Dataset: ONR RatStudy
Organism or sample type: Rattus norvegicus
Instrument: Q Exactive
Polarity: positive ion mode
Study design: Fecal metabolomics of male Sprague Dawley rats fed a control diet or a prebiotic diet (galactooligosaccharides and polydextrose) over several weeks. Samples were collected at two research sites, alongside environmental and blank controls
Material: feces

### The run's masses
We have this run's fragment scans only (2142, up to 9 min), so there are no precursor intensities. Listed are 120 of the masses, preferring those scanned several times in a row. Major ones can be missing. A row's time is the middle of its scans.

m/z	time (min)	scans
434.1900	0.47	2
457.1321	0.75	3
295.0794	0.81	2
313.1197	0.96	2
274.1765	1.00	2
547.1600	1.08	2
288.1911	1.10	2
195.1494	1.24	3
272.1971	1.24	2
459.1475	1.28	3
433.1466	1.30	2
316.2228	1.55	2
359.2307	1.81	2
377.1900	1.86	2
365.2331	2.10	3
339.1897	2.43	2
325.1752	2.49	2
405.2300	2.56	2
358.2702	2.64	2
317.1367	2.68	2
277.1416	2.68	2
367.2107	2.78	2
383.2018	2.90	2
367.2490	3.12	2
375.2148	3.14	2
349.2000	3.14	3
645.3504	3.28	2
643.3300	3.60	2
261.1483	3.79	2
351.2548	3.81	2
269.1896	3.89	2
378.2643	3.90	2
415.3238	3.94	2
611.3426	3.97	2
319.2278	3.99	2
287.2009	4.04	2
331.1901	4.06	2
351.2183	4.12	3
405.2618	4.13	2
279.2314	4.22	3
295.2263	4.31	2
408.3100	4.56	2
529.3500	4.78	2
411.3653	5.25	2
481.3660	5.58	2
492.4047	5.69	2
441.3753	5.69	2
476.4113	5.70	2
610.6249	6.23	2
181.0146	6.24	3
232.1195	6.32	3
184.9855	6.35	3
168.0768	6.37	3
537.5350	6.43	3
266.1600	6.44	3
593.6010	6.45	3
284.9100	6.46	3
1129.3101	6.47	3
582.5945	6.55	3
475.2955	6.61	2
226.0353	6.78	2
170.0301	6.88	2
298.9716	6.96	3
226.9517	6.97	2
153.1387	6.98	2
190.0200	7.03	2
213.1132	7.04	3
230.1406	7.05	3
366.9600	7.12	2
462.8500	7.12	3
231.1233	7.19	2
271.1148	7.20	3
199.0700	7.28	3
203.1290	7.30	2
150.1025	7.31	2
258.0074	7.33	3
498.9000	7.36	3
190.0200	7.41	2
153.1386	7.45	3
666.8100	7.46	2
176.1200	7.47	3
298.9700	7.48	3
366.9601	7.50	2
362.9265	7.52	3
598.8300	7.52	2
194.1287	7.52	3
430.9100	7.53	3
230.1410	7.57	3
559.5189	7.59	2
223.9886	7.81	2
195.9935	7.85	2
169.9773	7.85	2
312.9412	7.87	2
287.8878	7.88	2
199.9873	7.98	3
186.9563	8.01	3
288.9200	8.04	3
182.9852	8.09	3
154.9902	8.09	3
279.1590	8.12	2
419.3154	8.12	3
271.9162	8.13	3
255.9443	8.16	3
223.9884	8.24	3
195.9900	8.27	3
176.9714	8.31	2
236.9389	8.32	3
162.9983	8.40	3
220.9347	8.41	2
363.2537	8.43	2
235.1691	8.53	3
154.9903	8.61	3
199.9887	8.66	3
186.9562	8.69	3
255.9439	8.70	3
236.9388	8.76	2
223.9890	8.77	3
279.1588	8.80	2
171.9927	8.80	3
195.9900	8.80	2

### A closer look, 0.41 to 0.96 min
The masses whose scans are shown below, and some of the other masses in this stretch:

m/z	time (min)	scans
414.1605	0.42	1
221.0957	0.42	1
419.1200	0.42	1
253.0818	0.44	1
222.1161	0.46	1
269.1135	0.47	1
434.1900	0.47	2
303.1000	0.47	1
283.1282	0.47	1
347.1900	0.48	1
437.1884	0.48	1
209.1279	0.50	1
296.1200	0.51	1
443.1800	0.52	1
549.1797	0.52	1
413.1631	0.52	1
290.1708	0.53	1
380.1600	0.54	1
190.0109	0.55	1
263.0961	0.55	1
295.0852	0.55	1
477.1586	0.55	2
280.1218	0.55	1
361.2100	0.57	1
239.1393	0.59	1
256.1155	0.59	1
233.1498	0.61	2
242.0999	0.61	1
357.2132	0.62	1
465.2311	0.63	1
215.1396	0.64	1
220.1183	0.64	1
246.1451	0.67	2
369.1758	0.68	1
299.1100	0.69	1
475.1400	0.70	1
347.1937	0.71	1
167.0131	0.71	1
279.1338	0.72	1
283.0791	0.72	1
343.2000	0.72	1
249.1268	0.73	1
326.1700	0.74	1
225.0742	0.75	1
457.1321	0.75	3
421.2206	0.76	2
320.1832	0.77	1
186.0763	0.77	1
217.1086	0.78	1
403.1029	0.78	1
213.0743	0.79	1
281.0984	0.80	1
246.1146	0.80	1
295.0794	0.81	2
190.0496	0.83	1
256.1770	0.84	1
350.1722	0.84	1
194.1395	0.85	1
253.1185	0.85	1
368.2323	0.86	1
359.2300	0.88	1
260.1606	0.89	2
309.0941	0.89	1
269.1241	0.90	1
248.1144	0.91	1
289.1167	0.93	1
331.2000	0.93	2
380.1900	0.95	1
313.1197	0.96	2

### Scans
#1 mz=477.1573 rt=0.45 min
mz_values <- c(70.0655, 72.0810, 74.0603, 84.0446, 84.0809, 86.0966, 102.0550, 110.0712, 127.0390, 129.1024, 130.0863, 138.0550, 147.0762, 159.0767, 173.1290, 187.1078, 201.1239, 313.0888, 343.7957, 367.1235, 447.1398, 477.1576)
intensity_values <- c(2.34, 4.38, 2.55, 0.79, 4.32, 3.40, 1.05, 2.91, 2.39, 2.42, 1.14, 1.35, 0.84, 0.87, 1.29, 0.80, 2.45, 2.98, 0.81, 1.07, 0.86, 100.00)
By mass alone: 147.0762 C5H11N2O3+, 102.0550 C4H8NO2+, 86.0966 C5H12N+, 84.0809 C5H10N+, 84.0446 C4H6NO+, 74.0603 C3H8NO+, 72.0810 C4H10N+, 70.0655 C4H8N+.

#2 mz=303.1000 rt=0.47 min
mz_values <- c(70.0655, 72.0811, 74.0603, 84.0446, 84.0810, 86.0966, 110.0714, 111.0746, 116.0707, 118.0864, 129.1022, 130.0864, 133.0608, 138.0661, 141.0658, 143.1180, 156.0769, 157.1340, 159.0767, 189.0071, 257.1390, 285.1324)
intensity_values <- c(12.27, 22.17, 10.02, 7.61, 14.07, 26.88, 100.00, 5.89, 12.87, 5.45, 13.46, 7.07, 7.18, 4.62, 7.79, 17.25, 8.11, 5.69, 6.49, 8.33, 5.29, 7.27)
By mass alone: 118.0864 C5H12NO2+, 116.0707 C5H10NO2+, 86.0966 C5H12N+, 84.0810 C5H10N+, 84.0446 C4H6NO+, 74.0603 C3H8NO+, 72.0811 C4H10N+, 70.0655 C4H8N+.

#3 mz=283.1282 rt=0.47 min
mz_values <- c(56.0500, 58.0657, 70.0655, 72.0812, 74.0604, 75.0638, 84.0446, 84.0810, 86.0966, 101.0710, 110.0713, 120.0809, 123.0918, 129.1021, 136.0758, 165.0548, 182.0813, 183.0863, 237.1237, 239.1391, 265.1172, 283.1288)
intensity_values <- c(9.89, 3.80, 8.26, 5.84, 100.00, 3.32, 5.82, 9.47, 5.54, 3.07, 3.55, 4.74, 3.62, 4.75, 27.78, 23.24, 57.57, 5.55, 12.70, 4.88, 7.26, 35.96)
[M+H]+ of C13H18N2O5; probably Thr-Tyr, CC(O)C(N)C(=O)NC(Cc1ccc(O)cc1)C(=O)O or a near isomer. Estimated probability 0.75. Likely class: Carboxylic acids and derivatives.
Peaks: 56.0500: C3H6N+; 70.0655: C4H8N+; 72.0812: C4H10N+; 74.0604: C3H8NO+; 84.0446: C4H6NO+; 84.0810: C5H10N+; 86.0966: C5H12N+; 120.0809: C8H10N+; 129.1021: C6H13N2O+; 136.0758: C8H10NO+; 165.0548: C9H9O3+; 182.0813: C9H12NO3+; 237.1237: C12H17N2O3+ (CH2O2 lost); 239.1391: C12H19N2O3+ (CO2 lost); 265.1172: C13H17N2O4+ (H2O lost); 283.1288: C13H19N2O5+ (precursor)

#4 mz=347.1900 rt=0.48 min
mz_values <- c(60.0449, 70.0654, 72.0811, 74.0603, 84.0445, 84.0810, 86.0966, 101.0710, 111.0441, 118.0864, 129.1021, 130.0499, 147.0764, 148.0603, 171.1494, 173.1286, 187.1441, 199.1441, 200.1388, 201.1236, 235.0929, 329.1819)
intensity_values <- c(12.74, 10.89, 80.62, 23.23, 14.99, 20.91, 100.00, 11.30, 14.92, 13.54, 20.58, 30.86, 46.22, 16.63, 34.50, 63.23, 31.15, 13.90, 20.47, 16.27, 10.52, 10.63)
Likely formula C14H26N4O6 ([M+H]+, ion C14H27N4O6+). Estimated probability 0.94. Likely class: Polypeptides.
Peaks: 60.0449: C2H6NO+; 70.0654: C4H8N+; 72.0811: C4H10N+; 74.0603: C3H8NO+; 84.0445: C4H6NO+; 84.0810: C5H10N+; 86.0966: C5H12N+; 101.0710: C4H9N2O+; 111.0441: C6H7O2+; 118.0864: C5H12NO2+; 129.1021: C6H13N2O+; 130.0499: C5H8NO3+; 147.0764: C5H11N2O3+; 148.0603: C5H10NO4+; 171.1494: C9H19N2O+; 173.1286: C8H17N2O2+; 187.1441: C9H19N2O2+; 199.1441: C10H19N2O2+; 200.1388: C9H18N3O2+; 201.1236: C9H17N2O3+; 235.0929: C8H15N2O6+; 329.1819: C14H25N4O5+ (H2O lost)
Possible structures for C14H26N4O6 [M+H]+ (probability): Leu-Ser-Gln, CC(C)CC(N)C(=O)NC(CO)C(=O)NC(CCC(N)=O)C(=O)O, p=0.08; Ser-Leu-Gln, CC(C)CC(NC(=O)C(N)CO)C(=O)NC(CCC(N)=O)C(=O)O, p=0.06; none of these, p=0.86

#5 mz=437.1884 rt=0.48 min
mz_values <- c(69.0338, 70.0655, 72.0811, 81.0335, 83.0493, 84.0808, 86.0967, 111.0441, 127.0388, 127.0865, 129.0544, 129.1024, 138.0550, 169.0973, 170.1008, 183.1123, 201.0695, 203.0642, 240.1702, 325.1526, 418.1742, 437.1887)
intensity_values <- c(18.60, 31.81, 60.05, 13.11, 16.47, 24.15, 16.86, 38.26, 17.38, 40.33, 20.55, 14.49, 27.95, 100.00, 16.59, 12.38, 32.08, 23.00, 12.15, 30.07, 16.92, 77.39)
By mass alone: 86.0967 C5H12N+, 84.0808 C5H10N+, 72.0811 C4H10N+, 70.0655 C4H8N+. Tentative formulas, best first: C25H29N2O3S+ 0.15.

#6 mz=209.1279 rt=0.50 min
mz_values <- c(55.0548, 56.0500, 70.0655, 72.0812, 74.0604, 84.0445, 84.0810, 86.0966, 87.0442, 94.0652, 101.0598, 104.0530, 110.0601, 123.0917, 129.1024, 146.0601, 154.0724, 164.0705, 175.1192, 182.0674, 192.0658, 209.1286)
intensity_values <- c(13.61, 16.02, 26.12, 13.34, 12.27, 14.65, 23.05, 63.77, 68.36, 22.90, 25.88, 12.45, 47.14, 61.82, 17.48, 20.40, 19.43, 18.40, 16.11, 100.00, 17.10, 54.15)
Tentative composition C11H17N2O2+. Estimated probability 0.53.
Peaks: 55.0548: C4H7+; 56.0500: C3H6N+; 70.0655: C4H8N+; 72.0812: C4H10N+; 74.0604: C3H8NO+; 84.0445: C4H6NO+; 84.0810: C5H10N+; 86.0966: C5H12N+; 87.0442: C4H7O2+; 94.0652: C6H8N+; 101.0598: C5H9O2+; 110.0601: C6H8NO+ (C5H9NO lost); 123.0917: C7H11N2+ (C4H6O2 lost); 129.1024: C6H13N2O+ (C5H4O lost); 146.0601: C9H8NO+; 164.0705: C9H10NO2+ (C2H7N lost); 209.1286: C11H17N2O2+ (precursor)

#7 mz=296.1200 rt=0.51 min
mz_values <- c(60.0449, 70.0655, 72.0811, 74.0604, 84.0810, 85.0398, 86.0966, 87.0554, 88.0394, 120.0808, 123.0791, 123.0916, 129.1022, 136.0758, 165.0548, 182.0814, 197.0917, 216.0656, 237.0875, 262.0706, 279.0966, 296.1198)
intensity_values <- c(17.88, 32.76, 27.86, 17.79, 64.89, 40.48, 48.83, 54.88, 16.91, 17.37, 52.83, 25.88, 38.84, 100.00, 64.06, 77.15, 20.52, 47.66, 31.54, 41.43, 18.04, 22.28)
By mass alone: 123.0916 C7H11N2+, 88.0394 C3H6NO2+, 87.0554 C3H7N2O+, 86.0966 C5H12N+, 85.0398 C3H5N2O+, 84.0810 C5H10N+, 74.0604 C3H8NO+, 72.0811 C4H10N+, 70.0655 C4H8N+, 60.0449 C2H6NO+.

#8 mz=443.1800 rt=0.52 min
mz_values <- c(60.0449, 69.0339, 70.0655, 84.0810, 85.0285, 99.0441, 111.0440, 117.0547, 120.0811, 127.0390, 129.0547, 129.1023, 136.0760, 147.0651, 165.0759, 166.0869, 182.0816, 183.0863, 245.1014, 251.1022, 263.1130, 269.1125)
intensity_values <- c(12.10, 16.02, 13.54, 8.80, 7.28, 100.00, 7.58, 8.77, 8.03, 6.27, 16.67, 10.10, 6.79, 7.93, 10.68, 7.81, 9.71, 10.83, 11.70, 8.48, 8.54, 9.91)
Likely formula C18H26N4O9 ([M+H]+, ion C18H27N4O9+). This scan alone may not settle the call. Estimated probability 0.77.
Peaks: 60.0449: C2H6NO+; 69.0339: C4H5O+; 70.0655: C4H8N+; 84.0810: C5H10N+; 85.0285: C4H5O2+; 99.0441: C5H7O2+; 111.0440: C6H7O2+; 117.0547: C5H9O3+; 120.0811: C8H10N+; 127.0390: C6H7O3+; 129.0547: C6H9O3+; 129.1023: C6H13N2O+; 136.0760: C8H10NO+; 147.0651: C6H11O4+; 165.0759: C6H13O5+; 166.0869: C9H12NO2+; 182.0816: C9H12NO3+; 183.0863: C6H15O6+; 245.1014: C11H17O6+; 251.1022: C12H15N2O4+; 269.1125: C12H17N2O5+
Possible structures for C18H26N4O9 [M+H]+ (probability): NC(CO)C(=O)NC(CO)C(=O)NC(CO)C(=O)NC(Cc1ccc(O)cc1)C(=O)O (in silico), p=0.15; none of these, p=0.85

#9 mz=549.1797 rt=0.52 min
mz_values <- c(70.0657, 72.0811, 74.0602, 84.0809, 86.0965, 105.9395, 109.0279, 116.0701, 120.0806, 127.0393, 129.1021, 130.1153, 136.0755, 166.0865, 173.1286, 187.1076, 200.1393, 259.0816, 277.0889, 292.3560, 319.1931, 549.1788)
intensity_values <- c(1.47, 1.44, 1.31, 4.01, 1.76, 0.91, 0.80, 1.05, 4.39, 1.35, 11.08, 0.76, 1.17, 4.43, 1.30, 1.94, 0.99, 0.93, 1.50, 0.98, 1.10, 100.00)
By mass alone: 120.0806 C8H10N+, 116.0701 C5H10NO2+, 86.0965 C5H12N+, 84.0809 C5H10N+, 74.0602 C3H8NO+, 72.0811 C4H10N+, 70.0657 C4H8N+.

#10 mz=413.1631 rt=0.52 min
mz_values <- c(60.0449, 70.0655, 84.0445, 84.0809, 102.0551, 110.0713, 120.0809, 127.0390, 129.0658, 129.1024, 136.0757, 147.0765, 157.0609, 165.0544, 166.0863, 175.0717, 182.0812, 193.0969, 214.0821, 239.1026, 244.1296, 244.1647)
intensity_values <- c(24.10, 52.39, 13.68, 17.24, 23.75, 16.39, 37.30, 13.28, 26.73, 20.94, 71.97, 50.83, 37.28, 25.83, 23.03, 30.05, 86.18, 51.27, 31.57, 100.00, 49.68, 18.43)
By mass alone: 120.0809 C8H10N+, 102.0551 C4H8NO2+, 84.0809 C5H10N+, 84.0445 C4H6NO+, 70.0655 C4H8N+, 60.0449 C2H6NO+.

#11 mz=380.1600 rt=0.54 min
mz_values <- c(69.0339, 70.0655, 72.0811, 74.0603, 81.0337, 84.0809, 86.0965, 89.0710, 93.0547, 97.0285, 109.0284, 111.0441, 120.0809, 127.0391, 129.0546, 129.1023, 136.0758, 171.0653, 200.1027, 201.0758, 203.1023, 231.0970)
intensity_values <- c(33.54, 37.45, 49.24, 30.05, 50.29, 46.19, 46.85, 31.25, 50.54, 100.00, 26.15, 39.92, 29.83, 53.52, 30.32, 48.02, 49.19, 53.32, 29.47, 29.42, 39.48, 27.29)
Tentative formulas, best first: C21H22N3O4+ 0.51. The first would be C21H21N3O4 as [M+H]+. If C21H22N3O4+: fragments: 203.1023 C8H15N2O4+, 200.1027 C8H14N3O3+, 171.0653 C8H11O4+, 136.0758 C8H10NO+, 129.1023 C6H13N2O+, 129.0546 C6H9O3+, 127.0391 C6H7O3+, 120.0809 C8H10N+, 111.0441 C6H7O2+, 109.0284 C6H5O2+, 97.0285 C5H5O2+, 93.0547 C3H9O3+, 89.0710 C3H9N2O+, 86.0965 C5H12N+, 84.0809 C5H10N+, 81.0337 C5H5O+, 74.0603 C3H8NO+, 72.0811 C4H10N+, 70.0655 C4H8N+, 69.0339 C4H5O+.

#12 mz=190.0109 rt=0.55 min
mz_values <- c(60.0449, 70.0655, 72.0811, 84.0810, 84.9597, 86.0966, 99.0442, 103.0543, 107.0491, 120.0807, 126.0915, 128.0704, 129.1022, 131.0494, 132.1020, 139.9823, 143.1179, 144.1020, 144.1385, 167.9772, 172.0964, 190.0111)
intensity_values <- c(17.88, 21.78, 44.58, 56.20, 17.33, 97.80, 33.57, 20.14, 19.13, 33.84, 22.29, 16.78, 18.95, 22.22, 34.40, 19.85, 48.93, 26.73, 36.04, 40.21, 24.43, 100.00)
Composition C7H5NNaO4+; not identified further. This ion alone may not settle the call. Some main peaks are unassigned, so the spectrum may be mixed.

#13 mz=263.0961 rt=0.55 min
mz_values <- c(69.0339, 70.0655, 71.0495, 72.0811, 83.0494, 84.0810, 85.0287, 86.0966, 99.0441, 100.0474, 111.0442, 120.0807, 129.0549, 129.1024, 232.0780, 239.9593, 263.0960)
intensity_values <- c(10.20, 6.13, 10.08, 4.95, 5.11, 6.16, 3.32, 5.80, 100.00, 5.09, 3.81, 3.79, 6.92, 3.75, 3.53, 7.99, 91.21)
Tentative composition C12H15N4OS+.

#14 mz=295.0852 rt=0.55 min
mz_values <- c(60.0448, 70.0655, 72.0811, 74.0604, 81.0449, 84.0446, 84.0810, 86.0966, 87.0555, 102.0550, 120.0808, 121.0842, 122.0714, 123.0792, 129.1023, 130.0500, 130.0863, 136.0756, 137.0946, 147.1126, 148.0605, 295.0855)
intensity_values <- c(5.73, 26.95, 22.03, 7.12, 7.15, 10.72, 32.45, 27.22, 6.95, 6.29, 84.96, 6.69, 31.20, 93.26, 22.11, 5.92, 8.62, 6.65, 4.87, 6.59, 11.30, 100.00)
Tentative composition C12H15N4O3S+. Estimated probability 0.72.
Peaks: 60.0448: C2H6NO+; 70.0655: C4H8N+; 72.0811: C4H10N+; 74.0604: C3H8NO+; 81.0449: C4H5N2+; 84.0446: C4H6NO+; 84.0810: C5H10N+; 87.0555: C3H7N2O+; 102.0550: C4H8NO2+; 120.0808: C8H10N+; 122.0714: C6H8N3+; 123.0792: C6H9N3+•; 130.0500: C5H8NO3+; 130.0863: C6H12NO2+; 136.0756: C8H10NO+; 295.0855: C12H15N4O3S+ (precursor)
Possible structures for C12H14N4O3S [M+H]+ (probability): Cc1ncc(Cn2c(C)c(CC(=O)O)sc2=O)c(N)n1 (in silico), p=0.13; none of these, p=0.87

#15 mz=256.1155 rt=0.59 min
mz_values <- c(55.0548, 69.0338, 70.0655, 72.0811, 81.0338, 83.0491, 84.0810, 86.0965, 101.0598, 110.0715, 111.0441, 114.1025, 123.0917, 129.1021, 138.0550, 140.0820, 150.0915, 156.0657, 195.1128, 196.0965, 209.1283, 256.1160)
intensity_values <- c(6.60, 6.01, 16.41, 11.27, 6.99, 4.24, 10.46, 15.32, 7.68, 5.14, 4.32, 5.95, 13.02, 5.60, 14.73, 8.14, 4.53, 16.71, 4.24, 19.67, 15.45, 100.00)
Tentative composition C10H19NNaO5+. This ion alone may not settle the call. Estimated probability 0.53.
Peaks: 55.0548: C4H7+; 69.0338: C4H5O+; 70.0655: C4H8N+; 72.0811: C4H10N+; 81.0338: C5H5O+; 83.0491: C5H7O+; 84.0810: C5H10N+; 86.0965: C5H12N+; 101.0598: C5H9O2+; 111.0441: C6H7O2+; 138.0550: C7H8NO2+; 150.0915: C9H12NO+; 156.0657: C7H10NO3+; 196.0965: C10H14NO3+; 256.1160: C10H19NNaO5+ (precursor)

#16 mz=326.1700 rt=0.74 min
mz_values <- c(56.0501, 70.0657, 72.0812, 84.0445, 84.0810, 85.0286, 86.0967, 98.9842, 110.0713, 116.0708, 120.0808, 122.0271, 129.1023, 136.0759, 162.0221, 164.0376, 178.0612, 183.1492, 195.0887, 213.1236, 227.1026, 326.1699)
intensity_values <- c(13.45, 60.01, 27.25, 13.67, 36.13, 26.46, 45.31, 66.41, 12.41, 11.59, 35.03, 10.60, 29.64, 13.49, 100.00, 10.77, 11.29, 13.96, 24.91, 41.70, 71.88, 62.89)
Tentative composition C13H25N3NaO5+. This scan alone may not settle the call. Estimated probability 0.78.
Peaks: 56.0501: C3H6N+; 70.0657: C4H8N+; 72.0812: C4H10N+; 84.0445: C4H6NO+; 84.0810: C5H10N+; 85.0286: C4H5O2+; 86.0967: C5H12N+; 110.0713: C5H8N3+; 116.0708: C5H10NO2+; 120.0808: C8H10N+; 129.1023: C6H13N2O+; 136.0759: C8H10NO+; 178.0612: C8H8N3O2+; 183.1492: C10H19N2O+; 213.1236: C10H17N2O3+; 227.1026: C10H15N2O4+; 326.1699: C13H25N3NaO5+ (precursor)

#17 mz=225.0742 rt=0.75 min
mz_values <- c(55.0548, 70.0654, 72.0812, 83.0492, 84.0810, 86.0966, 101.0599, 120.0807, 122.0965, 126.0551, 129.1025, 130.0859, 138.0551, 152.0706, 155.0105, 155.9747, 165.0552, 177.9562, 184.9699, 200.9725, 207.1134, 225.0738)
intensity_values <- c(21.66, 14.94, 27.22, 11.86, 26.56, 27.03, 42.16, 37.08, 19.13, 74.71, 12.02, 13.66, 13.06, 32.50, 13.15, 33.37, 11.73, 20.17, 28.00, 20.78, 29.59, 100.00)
By mass alone: 120.0807 C8H10N+, 72.0812 C4H10N+, 70.0654 C4H8N+, 55.0548 C4H7+.

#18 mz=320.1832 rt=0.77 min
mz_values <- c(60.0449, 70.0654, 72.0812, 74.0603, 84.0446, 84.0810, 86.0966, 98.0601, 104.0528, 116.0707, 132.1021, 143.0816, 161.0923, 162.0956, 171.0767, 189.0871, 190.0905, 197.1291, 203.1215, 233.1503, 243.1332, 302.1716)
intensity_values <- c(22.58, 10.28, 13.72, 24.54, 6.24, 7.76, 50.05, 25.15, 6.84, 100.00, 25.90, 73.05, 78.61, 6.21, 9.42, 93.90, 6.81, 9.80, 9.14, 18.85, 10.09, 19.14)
Likely formula C13H25N3O6 ([M+H]+, ion C13H26N3O6+). This scan alone may not settle the call. Estimated probability 0.76.
Peaks: 60.0449: C2H6NO+; 70.0654: C4H8N+; 72.0812: C4H10N+; 74.0603: C3H8NO+; 84.0446: C4H6NO+; 84.0810: C5H10N+; 86.0966: C5H12N+; 98.0601: C5H8NO+; 116.0707: C5H10NO2+; 132.1021: C6H14NO2+; 143.0816: C6H11N2O2+; 161.0923: C6H13N2O3+; 171.0767: C7H11N2O3+; 189.0871: C7H13N2O4+; 197.1291: C10H17N2O2+; 233.1503: C10H21N2O4+ (C3H5NO2 lost); 243.1332: C11H19N2O4+ (C2H7NO2 lost); 302.1716: C13H24N3O5+ (H2O lost)
Possible structures for C13H25N3O6 [M+H]+ (probability): Ser-Thr-Ile, CCC(C)C(NC(=O)C(NC(=O)C(N)CO)C(C)O)C(=O)O, p=0.08; Ser-Thr-Leu, CC(C)CC(NC(=O)C(NC(=O)C(N)CO)C(C)O)C(=O)O, p=0.07; none of these, p=0.85

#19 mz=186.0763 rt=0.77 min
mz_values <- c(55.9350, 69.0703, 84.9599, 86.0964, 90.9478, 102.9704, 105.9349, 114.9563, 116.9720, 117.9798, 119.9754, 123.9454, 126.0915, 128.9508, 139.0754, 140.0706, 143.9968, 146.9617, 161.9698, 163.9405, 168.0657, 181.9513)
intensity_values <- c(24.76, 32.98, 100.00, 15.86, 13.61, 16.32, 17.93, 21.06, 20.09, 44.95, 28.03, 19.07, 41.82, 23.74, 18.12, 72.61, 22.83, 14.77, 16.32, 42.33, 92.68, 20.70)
Likely formula C8H11NO4 ([M+H]+, ion C8H12NO4+). Some main peaks are unassigned, so the spectrum may be mixed.

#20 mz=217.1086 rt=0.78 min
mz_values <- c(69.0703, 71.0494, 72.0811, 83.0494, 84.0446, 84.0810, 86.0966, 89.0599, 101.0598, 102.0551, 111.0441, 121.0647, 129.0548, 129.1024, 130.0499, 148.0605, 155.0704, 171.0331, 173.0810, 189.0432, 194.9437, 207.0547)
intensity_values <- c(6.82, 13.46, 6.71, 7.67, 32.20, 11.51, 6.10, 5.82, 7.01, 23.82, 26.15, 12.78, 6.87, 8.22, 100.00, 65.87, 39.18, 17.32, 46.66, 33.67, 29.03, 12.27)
By mass alone: 89.0599 C4H9O2+, 86.0966 C5H12N+, 84.0810 C5H10N+, 84.0446 C4H6NO+, 72.0811 C4H10N+, 69.0703 C5H9+.

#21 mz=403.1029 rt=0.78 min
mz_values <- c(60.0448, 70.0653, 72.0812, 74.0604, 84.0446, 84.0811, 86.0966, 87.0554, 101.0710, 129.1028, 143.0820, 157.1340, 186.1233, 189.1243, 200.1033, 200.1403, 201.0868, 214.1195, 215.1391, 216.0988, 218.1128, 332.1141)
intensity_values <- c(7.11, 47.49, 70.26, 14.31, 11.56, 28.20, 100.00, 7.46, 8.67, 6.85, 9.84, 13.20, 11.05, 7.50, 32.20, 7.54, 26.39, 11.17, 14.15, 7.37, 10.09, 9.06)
By mass alone: 101.0710 C4H9N2O+, 87.0554 C3H7N2O+, 86.0966 C5H12N+, 84.0811 C5H10N+, 84.0446 C4H6NO+, 74.0604 C3H8NO+, 72.0812 C4H10N+, 70.0653 C4H8N+, 60.0448 C2H6NO+.

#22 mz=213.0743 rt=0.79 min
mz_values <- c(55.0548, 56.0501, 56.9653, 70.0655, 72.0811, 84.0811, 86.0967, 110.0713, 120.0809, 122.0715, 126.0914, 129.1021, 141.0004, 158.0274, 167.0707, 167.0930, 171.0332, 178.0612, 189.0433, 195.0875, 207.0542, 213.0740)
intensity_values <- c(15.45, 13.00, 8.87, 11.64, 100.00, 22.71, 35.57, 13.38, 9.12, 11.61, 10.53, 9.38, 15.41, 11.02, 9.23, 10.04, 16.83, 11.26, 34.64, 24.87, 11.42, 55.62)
By mass alone: 120.0809 C8H10N+, 70.0655 C4H8N+, 56.0501 C3H6N+, 55.0548 C4H7+.

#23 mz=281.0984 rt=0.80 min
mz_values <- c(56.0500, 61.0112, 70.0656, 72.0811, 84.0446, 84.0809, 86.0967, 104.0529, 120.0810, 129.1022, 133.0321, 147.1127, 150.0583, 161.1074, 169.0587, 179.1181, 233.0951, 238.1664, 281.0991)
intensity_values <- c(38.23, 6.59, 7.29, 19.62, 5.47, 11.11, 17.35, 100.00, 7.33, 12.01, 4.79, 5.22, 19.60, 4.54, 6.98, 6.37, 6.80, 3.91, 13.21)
[M+H]+ of C10H20N2O3S2; probably H-met-met-oh, CSCCC(N)C(=O)NC(CCSC)C(=O)O or a near isomer. Estimated probability 0.74. Likely class: Carboxylic acids and derivatives.
Peaks: 56.0500: C3H6N+; 61.0112: C2H5S+; 70.0656: C4H8N+; 72.0811: C4H10N+; 84.0446: C4H6NO+; 84.0809: C5H10N+; 86.0967: C5H12N+; 104.0529: C4H10NS+; 120.0810: C8H10N+; 129.1022: C6H13N2O+; 133.0321: C5H9O2S+; 147.1127: C6H15N2O2+; 150.0583: C5H12NO2S+; 161.1074: C10H13N2+; 179.1181: C10H15N2O+; 233.0951: C9H17N2O3S+ (CH4S lost); 281.0991: C10H21N2O3S2+ (precursor)

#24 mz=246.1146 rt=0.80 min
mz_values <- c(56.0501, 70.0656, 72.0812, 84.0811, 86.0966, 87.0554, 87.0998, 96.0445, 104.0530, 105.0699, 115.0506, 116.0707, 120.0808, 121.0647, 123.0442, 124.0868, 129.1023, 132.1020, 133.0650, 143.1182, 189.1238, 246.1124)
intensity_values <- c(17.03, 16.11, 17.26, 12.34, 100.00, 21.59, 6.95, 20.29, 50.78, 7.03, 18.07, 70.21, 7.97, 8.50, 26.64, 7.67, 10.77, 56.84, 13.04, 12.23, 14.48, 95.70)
By mass alone: 116.0707 C5H10NO2+, 86.0966 C5H12N+, 84.0811 C5H10N+, 72.0812 C4H10N+, 70.0656 C4H8N+, 56.0501 C3H6N+. Tentative formulas, best first: C11H20NO3S+ 0.09.

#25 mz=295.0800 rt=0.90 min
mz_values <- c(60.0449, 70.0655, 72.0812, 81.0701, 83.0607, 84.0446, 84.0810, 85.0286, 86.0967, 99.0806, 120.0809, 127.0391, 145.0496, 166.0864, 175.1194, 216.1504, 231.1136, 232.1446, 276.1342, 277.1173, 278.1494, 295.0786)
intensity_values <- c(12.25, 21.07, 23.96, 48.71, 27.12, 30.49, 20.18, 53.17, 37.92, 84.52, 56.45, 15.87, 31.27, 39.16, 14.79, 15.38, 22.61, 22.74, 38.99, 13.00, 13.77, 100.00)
By mass alone: 120.0809 C8H10N+, 86.0967 C5H12N+, 85.0286 C4H5O2+, 84.0810 C5H10N+, 84.0446 C4H6NO+, 83.0607 C4H7N2+, 81.0701 C6H9+, 72.0812 C4H10N+, 70.0655 C4H8N+, 60.0449 C2H6NO+.

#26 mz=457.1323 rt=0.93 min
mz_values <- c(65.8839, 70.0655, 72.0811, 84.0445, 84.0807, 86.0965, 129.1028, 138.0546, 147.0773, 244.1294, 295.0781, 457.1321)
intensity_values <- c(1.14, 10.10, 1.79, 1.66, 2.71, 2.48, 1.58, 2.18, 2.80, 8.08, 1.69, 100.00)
Losses from the precursor: C6H10O5 to 295.0781. By mass alone: 129.1028 C6H13N2O+, 86.0965 C5H12N+, 84.0807 C5H10N+, 84.0445 C4H6NO+, 72.0811 C4H10N+, 70.0655 C4H8N+. Tentative formulas, best first: C16H21N6O10+ 0.15.

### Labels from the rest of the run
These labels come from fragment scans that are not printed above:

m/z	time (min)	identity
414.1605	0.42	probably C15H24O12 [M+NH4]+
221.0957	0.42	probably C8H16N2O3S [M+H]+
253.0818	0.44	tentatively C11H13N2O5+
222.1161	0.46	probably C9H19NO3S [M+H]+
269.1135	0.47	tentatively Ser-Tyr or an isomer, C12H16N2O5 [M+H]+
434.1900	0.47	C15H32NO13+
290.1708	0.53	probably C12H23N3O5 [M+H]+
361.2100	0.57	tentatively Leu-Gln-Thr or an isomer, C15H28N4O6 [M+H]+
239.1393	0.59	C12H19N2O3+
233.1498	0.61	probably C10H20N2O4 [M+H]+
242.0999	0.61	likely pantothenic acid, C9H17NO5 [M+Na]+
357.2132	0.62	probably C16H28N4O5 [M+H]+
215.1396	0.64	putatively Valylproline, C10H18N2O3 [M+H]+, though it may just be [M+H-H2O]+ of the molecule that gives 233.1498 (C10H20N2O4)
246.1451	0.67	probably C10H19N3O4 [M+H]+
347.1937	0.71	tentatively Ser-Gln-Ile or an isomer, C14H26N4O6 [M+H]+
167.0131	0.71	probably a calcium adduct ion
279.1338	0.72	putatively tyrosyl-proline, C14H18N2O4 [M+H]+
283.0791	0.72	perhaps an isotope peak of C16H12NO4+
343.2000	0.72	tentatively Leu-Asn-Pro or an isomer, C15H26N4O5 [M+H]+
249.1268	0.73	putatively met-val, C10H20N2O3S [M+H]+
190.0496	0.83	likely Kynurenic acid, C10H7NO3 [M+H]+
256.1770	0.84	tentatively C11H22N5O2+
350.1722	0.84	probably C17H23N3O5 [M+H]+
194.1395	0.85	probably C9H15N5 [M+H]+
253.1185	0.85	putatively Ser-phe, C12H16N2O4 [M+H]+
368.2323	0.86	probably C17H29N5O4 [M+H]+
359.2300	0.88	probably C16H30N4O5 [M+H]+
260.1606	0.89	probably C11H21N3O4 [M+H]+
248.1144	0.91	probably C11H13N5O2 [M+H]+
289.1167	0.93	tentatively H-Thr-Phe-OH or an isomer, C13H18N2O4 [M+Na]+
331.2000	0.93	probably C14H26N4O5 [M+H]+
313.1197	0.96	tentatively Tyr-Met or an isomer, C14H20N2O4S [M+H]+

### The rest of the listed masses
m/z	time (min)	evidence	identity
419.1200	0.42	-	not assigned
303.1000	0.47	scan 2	not assigned
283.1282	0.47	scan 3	likely Thr-Tyr or an isomer, C13H18N2O5 [M+H]+
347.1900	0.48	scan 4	probably C14H26N4O6 [M+H]+
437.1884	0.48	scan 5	not assigned
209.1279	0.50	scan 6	tentatively C11H17N2O2+
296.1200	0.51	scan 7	not assigned
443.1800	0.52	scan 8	probably C18H26N4O9 [M+H]+
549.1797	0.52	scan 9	not assigned
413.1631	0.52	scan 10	not assigned
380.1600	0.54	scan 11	not assigned
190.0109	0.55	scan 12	probably C7H5NNaO4+ (the spectrum may be mixed)
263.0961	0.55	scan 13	tentatively C12H15N4OS+
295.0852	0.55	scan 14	tentatively C12H15N4O3S+
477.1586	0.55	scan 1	not assigned
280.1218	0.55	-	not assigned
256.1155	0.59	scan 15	tentatively C10H19NNaO5+
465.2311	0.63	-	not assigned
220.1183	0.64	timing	probably [M+H]+ of the molecule that gives 242.0999 (likely pantothenic acid)
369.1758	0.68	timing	probably [M+Na]+ of the molecule that gives 347.1937 (tentatively Ser-Gln-Ile or an isomer)
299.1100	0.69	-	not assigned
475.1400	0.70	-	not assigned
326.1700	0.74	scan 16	tentatively C13H25N3NaO5+
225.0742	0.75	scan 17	not assigned
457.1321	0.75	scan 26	not assigned
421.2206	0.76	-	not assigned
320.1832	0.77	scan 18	probably C13H25N3O6 [M+H]+
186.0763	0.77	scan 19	probably C8H11NO4 [M+H]+ (the spectrum may be mixed)
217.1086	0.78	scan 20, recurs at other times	not assigned (perhaps background, or a peak's tail)
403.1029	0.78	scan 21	not assigned
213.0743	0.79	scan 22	not assigned
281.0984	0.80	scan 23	likely H-met-met-oh or an isomer, C10H20N2O3S2 [M+H]+
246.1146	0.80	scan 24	not assigned
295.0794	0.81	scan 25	not assigned
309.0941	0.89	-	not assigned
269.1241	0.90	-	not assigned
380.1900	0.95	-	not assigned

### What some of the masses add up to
- At 0.61 min, 2 masses probably come from one molecule, likely pantothenic acid (C9H17NO5): 242.0999 [M+Na]+ and 220.1183 [M+H]+.
- At 0.71 min, 2 masses probably come from one molecule, tentatively Ser-Gln-Ile or an isomer (C14H26N4O6): 347.1937 [M+H]+ and 369.1758 [M+Na]+.